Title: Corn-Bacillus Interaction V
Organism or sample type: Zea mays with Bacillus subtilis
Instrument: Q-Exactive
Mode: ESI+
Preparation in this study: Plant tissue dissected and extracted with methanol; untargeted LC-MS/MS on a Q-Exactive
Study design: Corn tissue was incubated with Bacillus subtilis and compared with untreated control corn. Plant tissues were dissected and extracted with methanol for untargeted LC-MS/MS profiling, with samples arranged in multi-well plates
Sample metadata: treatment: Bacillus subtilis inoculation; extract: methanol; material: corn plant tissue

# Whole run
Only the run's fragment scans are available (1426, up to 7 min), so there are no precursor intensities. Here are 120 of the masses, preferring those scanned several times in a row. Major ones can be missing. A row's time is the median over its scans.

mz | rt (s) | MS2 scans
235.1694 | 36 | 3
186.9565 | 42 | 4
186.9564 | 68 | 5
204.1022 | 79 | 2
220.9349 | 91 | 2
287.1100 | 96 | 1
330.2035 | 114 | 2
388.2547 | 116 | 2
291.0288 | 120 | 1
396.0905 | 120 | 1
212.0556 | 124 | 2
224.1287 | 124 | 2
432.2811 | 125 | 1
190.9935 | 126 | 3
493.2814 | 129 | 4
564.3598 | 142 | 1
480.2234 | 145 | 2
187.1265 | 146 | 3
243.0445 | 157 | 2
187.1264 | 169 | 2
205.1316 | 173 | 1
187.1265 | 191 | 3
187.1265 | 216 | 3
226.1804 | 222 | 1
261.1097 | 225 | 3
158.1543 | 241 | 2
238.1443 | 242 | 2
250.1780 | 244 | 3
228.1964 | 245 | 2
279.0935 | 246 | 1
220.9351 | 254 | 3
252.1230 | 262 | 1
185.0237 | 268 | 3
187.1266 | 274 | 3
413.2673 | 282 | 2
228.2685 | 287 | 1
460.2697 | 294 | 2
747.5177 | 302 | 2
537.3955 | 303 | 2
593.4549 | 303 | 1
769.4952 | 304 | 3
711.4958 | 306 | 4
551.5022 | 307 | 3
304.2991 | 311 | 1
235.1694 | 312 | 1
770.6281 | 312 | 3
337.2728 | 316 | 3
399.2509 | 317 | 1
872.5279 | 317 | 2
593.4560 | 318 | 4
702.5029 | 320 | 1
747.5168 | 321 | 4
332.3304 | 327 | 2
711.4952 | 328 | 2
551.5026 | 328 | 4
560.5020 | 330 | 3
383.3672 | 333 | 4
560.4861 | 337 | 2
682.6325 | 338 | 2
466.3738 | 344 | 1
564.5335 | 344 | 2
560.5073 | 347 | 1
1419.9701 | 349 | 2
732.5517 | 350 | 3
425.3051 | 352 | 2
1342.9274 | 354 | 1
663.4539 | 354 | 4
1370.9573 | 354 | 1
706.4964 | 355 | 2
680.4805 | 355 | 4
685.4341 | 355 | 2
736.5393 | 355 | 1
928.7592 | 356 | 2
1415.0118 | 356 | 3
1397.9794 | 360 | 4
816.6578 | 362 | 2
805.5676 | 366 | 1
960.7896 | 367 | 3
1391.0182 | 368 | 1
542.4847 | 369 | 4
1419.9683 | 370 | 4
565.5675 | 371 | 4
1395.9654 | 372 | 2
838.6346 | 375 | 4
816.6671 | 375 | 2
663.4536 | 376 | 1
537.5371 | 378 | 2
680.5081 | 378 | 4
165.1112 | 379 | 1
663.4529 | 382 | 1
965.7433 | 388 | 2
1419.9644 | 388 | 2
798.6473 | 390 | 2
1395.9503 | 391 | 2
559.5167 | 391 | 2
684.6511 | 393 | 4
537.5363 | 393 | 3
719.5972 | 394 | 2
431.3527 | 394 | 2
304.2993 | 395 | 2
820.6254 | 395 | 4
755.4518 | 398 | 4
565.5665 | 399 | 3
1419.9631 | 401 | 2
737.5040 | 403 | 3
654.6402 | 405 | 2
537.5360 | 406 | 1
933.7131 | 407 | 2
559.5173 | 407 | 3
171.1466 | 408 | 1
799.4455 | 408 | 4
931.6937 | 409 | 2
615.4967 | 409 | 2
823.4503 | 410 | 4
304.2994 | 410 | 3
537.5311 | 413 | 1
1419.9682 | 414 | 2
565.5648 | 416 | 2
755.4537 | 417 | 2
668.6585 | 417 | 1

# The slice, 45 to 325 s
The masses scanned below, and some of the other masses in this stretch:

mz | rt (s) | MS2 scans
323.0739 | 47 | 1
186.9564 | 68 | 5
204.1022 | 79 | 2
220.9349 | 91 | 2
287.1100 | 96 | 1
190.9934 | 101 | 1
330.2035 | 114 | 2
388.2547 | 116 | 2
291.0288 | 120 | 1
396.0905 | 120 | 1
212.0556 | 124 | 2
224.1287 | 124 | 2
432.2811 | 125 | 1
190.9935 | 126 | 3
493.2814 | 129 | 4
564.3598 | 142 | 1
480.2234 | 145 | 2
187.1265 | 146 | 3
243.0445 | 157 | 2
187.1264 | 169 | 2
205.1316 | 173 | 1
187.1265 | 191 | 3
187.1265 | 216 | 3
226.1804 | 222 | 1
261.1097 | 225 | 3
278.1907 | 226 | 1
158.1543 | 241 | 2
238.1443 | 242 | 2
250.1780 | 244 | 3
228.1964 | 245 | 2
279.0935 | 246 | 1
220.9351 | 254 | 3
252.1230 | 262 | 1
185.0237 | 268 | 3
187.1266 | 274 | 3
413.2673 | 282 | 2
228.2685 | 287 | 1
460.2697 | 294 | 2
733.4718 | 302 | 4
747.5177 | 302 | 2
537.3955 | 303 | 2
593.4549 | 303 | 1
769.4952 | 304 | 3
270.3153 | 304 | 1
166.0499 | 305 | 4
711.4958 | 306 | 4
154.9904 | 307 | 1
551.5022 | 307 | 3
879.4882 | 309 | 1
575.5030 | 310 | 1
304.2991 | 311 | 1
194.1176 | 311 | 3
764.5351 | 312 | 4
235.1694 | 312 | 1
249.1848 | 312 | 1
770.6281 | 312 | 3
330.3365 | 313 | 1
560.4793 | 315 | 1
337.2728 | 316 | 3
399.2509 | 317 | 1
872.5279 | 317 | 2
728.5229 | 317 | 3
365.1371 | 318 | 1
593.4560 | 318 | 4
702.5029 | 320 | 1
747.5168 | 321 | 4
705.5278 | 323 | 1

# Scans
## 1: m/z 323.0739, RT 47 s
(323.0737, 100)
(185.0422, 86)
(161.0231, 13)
Ion C13H16NaO8+, likely [M+Na]+ of C13H16O8; structure open. Confidence 0.98.
Assigned peaks: 323.0737 = C13H16NaO8+ precursor | 185.0422 = C6H10NaO5+ (C7H6O3 lost) | 161.0231 = C9H5O3+

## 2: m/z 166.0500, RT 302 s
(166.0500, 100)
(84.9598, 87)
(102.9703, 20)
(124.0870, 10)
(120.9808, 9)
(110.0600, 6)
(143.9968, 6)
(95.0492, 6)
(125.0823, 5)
Likely calcium adduct ion: CaC2H12N3O3+. Confidence 0.59.

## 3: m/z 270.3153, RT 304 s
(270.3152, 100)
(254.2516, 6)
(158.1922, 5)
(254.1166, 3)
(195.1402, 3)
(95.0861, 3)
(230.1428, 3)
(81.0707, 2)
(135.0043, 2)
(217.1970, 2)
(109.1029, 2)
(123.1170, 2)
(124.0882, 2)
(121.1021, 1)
Ion formula probably C18H40N+.

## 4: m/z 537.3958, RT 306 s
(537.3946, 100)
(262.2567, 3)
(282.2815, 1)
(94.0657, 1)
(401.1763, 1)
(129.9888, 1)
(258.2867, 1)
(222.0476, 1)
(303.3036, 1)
Ion formula probably C35H53O4+. This scan alone may not settle the call.

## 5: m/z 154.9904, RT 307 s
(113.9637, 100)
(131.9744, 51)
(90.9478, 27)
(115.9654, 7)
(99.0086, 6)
Likely inorganic or metal-containing ion. Confidence 0.80.

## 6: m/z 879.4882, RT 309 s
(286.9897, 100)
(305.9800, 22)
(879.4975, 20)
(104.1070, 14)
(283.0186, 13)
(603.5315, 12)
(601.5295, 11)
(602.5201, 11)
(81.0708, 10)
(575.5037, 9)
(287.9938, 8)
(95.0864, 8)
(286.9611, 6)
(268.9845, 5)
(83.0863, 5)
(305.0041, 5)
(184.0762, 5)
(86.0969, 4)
Small ions: 104.1070 C5H14NO+, 95.0864 C7H11+, 83.0863 C6H11+, 81.0708 C6H9+.

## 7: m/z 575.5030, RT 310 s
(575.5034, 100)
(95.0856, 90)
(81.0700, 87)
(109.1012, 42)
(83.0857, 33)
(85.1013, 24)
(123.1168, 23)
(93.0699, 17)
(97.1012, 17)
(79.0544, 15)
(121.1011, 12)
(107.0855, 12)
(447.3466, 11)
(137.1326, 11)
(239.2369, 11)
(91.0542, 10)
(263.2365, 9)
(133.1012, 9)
Ranked ion formulas (unconfirmed): C37H67O4+ 0.87. Under C37H67O4+: assigned product ions: 447.3466 C28H47O4+, 263.2365 C18H31O+, 239.2369 C16H31O+, 137.1326 C10H17+, 133.1012 C10H13+, 123.1168 C9H15+, 121.1011 C9H13+, 109.1012 C8H13+, 107.0855 C8H11+, 97.1012 C7H13+, 95.0856 C7H11+, 93.0699 C7H9+, 91.0542 C7H7+, 85.1013 C6H13+, 83.0857 C6H11+, 81.0700 C6H9+, 79.0544 C6H7+.

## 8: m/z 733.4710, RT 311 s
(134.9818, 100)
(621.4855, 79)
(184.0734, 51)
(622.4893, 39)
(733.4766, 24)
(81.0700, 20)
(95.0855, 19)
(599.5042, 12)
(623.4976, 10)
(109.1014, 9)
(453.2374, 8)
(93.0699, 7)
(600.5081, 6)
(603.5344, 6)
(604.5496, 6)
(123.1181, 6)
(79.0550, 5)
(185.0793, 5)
Small ions: 109.1014 C8H13+, 95.0855 C7H11+, 93.0699 C7H9+, 81.0700 C6H9+, 79.0550 C6H7+.

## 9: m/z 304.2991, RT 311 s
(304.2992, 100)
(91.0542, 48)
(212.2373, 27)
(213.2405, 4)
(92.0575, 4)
Tentatively Benzododecinium, CCCCCCCCCCCC[N+](C)(C)Cc1ccccc1 or a related isomer (C21H38N, [M]+). Confidence 0.67. Class: Benzene and substituted derivatives.
Assigned peaks: 304.2992 = C21H38N+ precursor | 212.2373 = C14H30N+ (C7H8 lost) | 91.0542 = C7H7+

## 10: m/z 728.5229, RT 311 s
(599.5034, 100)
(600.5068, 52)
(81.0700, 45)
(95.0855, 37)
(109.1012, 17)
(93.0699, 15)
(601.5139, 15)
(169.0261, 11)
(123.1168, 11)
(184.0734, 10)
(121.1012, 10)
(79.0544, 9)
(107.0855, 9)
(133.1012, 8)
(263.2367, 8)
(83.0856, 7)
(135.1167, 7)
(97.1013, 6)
[M+NH4]+ of C40H71O8P; probably CCCCCC=CCC=CCCCCCCCC(=O)OCC(COP(=O)(O)OC)OC(=O)CCCCCCCC=CCC=CCCCCC or a near isomer. Confidence 0.72.
Assigned peaks: 599.5034 = C39H67O4+ | 263.2367 = C18H31O+ | 184.0734 = C5H15NO4P+ | 169.0261 = C4H10O5P+ | 135.1167 = C10H15+ | 133.1012 = C10H13+ | 123.1168 = C9H15+ | 121.1012 = C9H13+ | 109.1012 = C8H13+ | 107.0855 = C8H11+ | 97.1013 = C7H13+ | 95.0855 = C7H11+ | 93.0699 = C7H9+ | 83.0856 = C6H11+ | 81.0700 = C6H9+ | 79.0544 = C6H7+

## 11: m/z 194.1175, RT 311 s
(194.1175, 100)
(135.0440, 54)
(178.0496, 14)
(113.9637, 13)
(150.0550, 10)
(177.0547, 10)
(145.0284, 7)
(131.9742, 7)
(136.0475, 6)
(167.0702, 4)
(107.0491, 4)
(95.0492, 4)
Ion C11H16NO2+, likely [M+H]+ of C11H15NO2; structure open. Confidence 0.72.
Assigned peaks: 194.1175 = C11H16NO2+ precursor | 150.0550 = C8H8NO2+ (C3H8 lost) | 135.0440 = C8H7O2+ (C3H9N lost) | 107.0491 = C7H7O+ (C4H9NO lost) | 95.0492 = C6H7O+ (C5H9NO lost)

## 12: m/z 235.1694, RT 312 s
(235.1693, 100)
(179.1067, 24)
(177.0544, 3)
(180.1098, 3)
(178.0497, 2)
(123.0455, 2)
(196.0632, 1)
Ion formula C15H23O2+; adduct and structure open. This scan alone may not settle the call. Confidence 0.97.
Assigned peaks: 235.1693 = C15H23O2+ precursor | 179.1067 = C11H15O2+ (C4H8 lost)

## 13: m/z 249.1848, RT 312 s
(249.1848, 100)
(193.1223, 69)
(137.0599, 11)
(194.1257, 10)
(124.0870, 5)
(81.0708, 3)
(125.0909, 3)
[M+H]+ of C16H24O2; best candidate, uncertain: 3',5'-Bis(tert-butyl)-4'-hydroxyacetophenone, CC(=O)c1cc(C(C)(C)C)c(O)c(C(C)(C)C)c1. Confidence 0.70.
Candidates for C16H24O2 [M+H]+, with the chance of each: 3',5'-Bis(tert-butyl)-4'-hydroxyacetophenone, CC(=O)c1cc(C(C)(C)C)c(O)c(C(C)(C)C)c1, p=0.70 | methyl 3,5-ditert-butylbenzoate, COC(=O)c1cc(C(C)(C)C)cc(C(C)(C)C)c1, p=0.06 | 3,5-ditert-butyl-2-methoxybenzaldehyde, COc1c(C=O)cc(C(C)(C)C)cc1C(C)(C)C, p=0.04 | not listed, p=0.20
Assigned peaks: 249.1848 = C16H25O2+ precursor | 193.1223 = C12H17O2+ (C4H8 lost) | 137.0599 = C8H9O2+ (C8H16 lost) | 81.0708 = C6H9+ (C10H16O2 lost)

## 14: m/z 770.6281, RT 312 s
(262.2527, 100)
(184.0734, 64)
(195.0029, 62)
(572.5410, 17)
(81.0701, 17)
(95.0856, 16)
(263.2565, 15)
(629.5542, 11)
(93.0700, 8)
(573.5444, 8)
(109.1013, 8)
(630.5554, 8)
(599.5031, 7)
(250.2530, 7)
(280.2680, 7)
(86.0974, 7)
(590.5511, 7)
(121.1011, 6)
Small ions: 121.1011 C9H13+, 109.1013 C8H13+, 95.0856 C7H11+, 93.0700 C7H9+, 86.0974 C5H12N+, 81.0701 C6H9+.

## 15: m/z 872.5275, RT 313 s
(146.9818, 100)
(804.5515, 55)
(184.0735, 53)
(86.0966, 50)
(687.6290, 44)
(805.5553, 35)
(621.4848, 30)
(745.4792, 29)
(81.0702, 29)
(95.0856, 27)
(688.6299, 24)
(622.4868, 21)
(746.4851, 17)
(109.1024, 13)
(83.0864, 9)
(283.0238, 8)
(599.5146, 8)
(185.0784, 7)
Ion formula probably C43H80NNaO13P+. This ion alone may not settle the call. Confidence 0.89.
Assigned peaks: 146.9818 = C2H5NaO4P+ | 95.0856 = C7H11+ | 86.0966 = C5H12N+ | 83.0864 = C6H11+ | 81.0702 = C6H9+

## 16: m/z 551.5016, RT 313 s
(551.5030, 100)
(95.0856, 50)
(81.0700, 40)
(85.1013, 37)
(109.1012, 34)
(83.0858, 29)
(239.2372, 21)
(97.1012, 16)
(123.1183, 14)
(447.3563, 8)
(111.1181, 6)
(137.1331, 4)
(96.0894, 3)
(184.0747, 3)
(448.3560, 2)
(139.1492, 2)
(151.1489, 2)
Ion formula C35H67O4+; adduct and structure open. Confidence 1.00. Class: Glycerolipids.
Assigned peaks: 551.5030 = C35H67O4+ precursor | 239.2372 = C16H31O+ | 151.1489 = C11H19+ | 139.1492 = C10H19+ | 137.1331 = C10H17+ | 109.1012 = C8H13+ | 97.1012 = C7H13+ | 95.0856 = C7H11+ | 85.1013 = C6H13+ | 83.0858 = C6H11+ | 81.0700 = C6H9+

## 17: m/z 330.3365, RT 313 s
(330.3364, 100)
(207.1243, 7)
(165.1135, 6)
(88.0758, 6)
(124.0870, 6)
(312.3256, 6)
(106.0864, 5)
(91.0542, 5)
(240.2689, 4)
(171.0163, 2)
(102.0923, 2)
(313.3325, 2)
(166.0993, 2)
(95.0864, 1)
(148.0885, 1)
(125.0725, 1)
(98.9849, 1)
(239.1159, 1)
Ion formula C20H44NO2+; adduct and structure open.

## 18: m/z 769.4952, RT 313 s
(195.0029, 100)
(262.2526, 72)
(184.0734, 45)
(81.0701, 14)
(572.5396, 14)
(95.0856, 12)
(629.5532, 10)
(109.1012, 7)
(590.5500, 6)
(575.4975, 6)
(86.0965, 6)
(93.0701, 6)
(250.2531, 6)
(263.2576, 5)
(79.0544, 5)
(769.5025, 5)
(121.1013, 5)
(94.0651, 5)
Small ions: 109.1012 C8H13+, 95.0856 C7H11+, 93.0701 C7H9+, 86.0965 C5H12N+, 81.0701 C6H9+, 79.0544 C6H7+.

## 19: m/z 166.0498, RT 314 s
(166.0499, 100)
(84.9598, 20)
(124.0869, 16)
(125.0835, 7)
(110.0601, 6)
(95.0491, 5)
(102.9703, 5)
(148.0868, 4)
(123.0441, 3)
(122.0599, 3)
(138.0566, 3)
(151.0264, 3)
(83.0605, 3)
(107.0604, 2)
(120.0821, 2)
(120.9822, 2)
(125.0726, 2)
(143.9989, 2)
Ion formula C8H8NO3+; adduct and structure open. This scan alone may not settle the call.

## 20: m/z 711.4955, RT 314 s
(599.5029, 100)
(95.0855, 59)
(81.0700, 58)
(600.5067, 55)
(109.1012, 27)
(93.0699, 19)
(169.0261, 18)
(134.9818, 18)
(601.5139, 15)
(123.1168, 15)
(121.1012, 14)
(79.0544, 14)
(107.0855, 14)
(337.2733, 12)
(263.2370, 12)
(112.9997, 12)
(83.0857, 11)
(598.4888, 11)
Tentatively CCCCCC=CCC=CCCCCCCCC(=O)OCC(COP(=O)(O)OC)OC(=O)CCCCCCCC=CCC=CCCCCC or a related isomer (C40H71O8P, [M+H]+). Confidence 0.56. Class: Glycerophospholipids.
Assigned peaks: 599.5029 = C39H67O4+ (CH5O4P lost) | 337.2733 = C21H37O3+ | 263.2370 = C18H31O+ | 169.0261 = C4H10O5P+ | 123.1168 = C9H15+ | 121.1012 = C9H13+ | 112.9997 = CH6O4P+ | 109.1012 = C8H13+ | 107.0855 = C8H11+ | 95.0855 = C7H11+ | 93.0699 = C7H9+ | 83.0857 = C6H11+ | 81.0700 = C6H9+ | 79.0544 = C6H7+

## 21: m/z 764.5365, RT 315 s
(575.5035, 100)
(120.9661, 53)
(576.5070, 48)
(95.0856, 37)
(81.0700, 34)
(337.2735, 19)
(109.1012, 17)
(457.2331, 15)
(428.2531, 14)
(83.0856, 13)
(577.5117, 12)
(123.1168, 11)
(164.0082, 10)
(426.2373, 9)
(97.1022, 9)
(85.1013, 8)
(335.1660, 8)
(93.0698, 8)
Small ions: 123.1168 C9H15+, 109.1012 C8H13+, 97.1022 C7H13+, 95.0856 C7H11+, 93.0698 C7H9+, 85.1013 C6H13+, 83.0856 C6H11+, 81.0700 C6H9+.

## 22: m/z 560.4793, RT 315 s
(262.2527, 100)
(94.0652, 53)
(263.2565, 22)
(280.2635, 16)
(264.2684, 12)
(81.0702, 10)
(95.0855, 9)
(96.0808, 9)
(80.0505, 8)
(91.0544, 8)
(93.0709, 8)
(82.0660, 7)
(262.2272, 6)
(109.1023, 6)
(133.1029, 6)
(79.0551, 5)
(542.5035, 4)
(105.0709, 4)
Small ions: 96.0808 C6H10N+, 95.0855 C7H11+, 94.0652 C6H8N+, 93.0709 C7H9+, 91.0544 C7H7+, 82.0660 C5H8N+, 81.0702 C6H9+, 80.0505 C5H6N+. Ranked ion formulas (unconfirmed): C34H62N3O3+ 0.36.

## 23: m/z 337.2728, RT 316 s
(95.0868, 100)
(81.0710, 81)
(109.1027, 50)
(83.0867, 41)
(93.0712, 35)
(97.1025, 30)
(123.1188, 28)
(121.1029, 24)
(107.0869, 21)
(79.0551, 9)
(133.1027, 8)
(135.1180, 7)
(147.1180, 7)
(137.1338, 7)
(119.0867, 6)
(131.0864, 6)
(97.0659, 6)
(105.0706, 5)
Small ions: 131.0864 C10H11+, 105.0706 C8H9+, 79.0551 C6H7+.

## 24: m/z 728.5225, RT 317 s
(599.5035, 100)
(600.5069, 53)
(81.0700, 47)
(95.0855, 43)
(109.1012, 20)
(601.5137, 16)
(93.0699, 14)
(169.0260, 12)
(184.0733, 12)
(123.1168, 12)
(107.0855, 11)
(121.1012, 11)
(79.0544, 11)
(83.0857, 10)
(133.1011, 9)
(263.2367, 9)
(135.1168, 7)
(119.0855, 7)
[M+NH4]+ of C40H71O8P; probably CCCCCC=CCC=CCCCCCCCC(=O)OCC(COP(=O)(O)OC)OC(=O)CCCCCCCC=CCC=CCCCCC or a near isomer. Confidence 0.72.
Assigned peaks: 599.5035 = C39H67O4+ | 263.2367 = C18H31O+ | 184.0733 = C5H15NO4P+ | 169.0260 = C4H10O5P+ | 135.1168 = C10H15+ | 133.1011 = C10H13+ | 123.1168 = C9H15+ | 121.1012 = C9H13+ | 119.0855 = C9H11+ | 109.1012 = C8H13+ | 107.0855 = C8H11+ | 95.0855 = C7H11+ | 93.0699 = C7H9+ | 83.0857 = C6H11+ | 81.0700 = C6H9+ | 79.0544 = C6H7+

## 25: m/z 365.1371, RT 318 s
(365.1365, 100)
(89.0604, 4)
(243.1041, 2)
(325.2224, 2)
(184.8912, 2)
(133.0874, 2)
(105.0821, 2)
Ion formula C20H22NaO5+; adduct and structure open. This ion alone may not settle the call.

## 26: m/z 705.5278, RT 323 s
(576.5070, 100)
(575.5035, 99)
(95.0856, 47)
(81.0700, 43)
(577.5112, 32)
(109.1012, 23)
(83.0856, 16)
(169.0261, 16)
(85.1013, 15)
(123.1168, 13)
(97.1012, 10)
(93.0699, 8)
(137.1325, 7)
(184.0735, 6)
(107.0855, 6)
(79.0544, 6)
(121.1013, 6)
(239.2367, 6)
Ion formula C38H75NO8P+; adduct and structure open. Confidence 0.96. Class: Glycerophospholipids. What was isolated is the M+1 isotope of that ion.

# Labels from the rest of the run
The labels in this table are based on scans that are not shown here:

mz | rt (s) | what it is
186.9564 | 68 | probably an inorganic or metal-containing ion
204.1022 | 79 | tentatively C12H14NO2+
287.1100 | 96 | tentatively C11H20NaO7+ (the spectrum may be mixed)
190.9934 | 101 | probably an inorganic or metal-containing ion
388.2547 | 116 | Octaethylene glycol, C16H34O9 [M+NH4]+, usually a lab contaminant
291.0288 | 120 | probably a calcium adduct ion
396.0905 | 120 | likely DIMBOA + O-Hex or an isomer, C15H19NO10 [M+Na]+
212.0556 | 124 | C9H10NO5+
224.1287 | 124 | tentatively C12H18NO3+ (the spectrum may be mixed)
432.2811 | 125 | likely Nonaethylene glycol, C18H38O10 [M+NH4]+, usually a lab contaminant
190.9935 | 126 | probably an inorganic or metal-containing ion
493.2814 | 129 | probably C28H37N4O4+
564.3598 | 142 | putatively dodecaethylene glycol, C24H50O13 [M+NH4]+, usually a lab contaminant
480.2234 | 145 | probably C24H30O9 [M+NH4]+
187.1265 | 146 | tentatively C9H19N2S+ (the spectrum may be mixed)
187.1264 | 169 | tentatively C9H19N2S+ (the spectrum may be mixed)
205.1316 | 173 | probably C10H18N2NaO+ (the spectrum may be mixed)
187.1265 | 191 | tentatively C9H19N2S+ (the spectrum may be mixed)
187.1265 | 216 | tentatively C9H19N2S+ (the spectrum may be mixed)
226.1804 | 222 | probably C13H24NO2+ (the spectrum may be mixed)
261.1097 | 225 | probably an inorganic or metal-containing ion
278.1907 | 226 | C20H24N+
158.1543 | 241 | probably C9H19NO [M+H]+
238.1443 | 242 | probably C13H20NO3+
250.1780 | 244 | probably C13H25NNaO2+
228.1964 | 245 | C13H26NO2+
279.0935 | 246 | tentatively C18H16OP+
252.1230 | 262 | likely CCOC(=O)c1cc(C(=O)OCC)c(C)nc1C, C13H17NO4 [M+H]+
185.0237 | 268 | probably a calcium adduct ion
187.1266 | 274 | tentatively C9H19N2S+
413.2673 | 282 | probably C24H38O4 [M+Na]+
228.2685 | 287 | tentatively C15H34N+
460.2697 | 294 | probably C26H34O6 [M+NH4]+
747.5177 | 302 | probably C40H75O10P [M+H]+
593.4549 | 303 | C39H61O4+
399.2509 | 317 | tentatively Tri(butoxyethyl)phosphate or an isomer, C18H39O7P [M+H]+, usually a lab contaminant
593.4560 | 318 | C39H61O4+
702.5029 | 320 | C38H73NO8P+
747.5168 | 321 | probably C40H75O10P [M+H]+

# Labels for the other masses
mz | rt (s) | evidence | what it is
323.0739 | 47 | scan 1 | probably C13H16O8 [M+Na]+
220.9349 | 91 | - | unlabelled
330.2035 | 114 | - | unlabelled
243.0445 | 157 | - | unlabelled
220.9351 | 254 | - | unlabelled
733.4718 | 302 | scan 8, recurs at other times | unlabelled (perhaps background, or a peak's tail)
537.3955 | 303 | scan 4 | tentatively C35H53O4+
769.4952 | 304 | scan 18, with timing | probably [M+Na]+ of the molecule that gives 747.5177 (C40H75O10P)
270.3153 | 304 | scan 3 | tentatively C18H40N+
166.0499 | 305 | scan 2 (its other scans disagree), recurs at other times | probably a calcium adduct ion (perhaps background, or a peak's tail)
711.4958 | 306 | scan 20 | tentatively CCCCCC=CCC=CCCCCCCCC(=O)OCC(COP(=O)(O)OC)OC(=O)CCCCCCCC=CCC=CCCCCC or an isomer, C40H71O8P [M+H]+
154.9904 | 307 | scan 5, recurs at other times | probably an inorganic or metal-containing ion (perhaps background, or a peak's tail)
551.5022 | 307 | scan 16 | C35H67O4+
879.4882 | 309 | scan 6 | unlabelled
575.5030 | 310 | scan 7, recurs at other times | unlabelled (perhaps background, or a peak's tail)
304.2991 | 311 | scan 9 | tentatively Benzododecinium or an isomer, C21H38N [M]+, usually a lab contaminant
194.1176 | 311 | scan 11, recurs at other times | probably C11H15NO2 [M+H]+ (perhaps background, or a peak's tail)
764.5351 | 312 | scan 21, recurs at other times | unlabelled (perhaps background, or a peak's tail)
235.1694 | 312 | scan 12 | probably C15H23O2+
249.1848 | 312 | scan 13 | tentatively 3',5'-Bis(tert-butyl)-4'-hydroxyacetophenone, C16H24O2 [M+H]+, usually a lab contaminant
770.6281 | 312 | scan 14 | unlabelled
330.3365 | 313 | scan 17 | probably C20H44NO2+
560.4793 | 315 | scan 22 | unlabelled
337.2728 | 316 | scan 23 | unlabelled
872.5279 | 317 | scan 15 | tentatively C43H80NNaO13P+
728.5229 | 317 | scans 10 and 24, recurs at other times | likely CCCCCC=CCC=CCCCCCCCC(=O)OCC(COP(=O)(O)OC)OC(=O)CCCCCCCC=CCC=CCCCCC or an isomer, C40H71O8P [M+NH4]+ (perhaps background, or a peak's tail)
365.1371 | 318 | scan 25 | probably C20H22NaO5+
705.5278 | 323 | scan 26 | perhaps an isotope peak of C38H75NO8P+

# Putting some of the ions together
- At 302 s, 2 masses probably come from one molecule, C40H75O10P: 747.5177 [M+H]+ and 769.4952 [M+Na]+.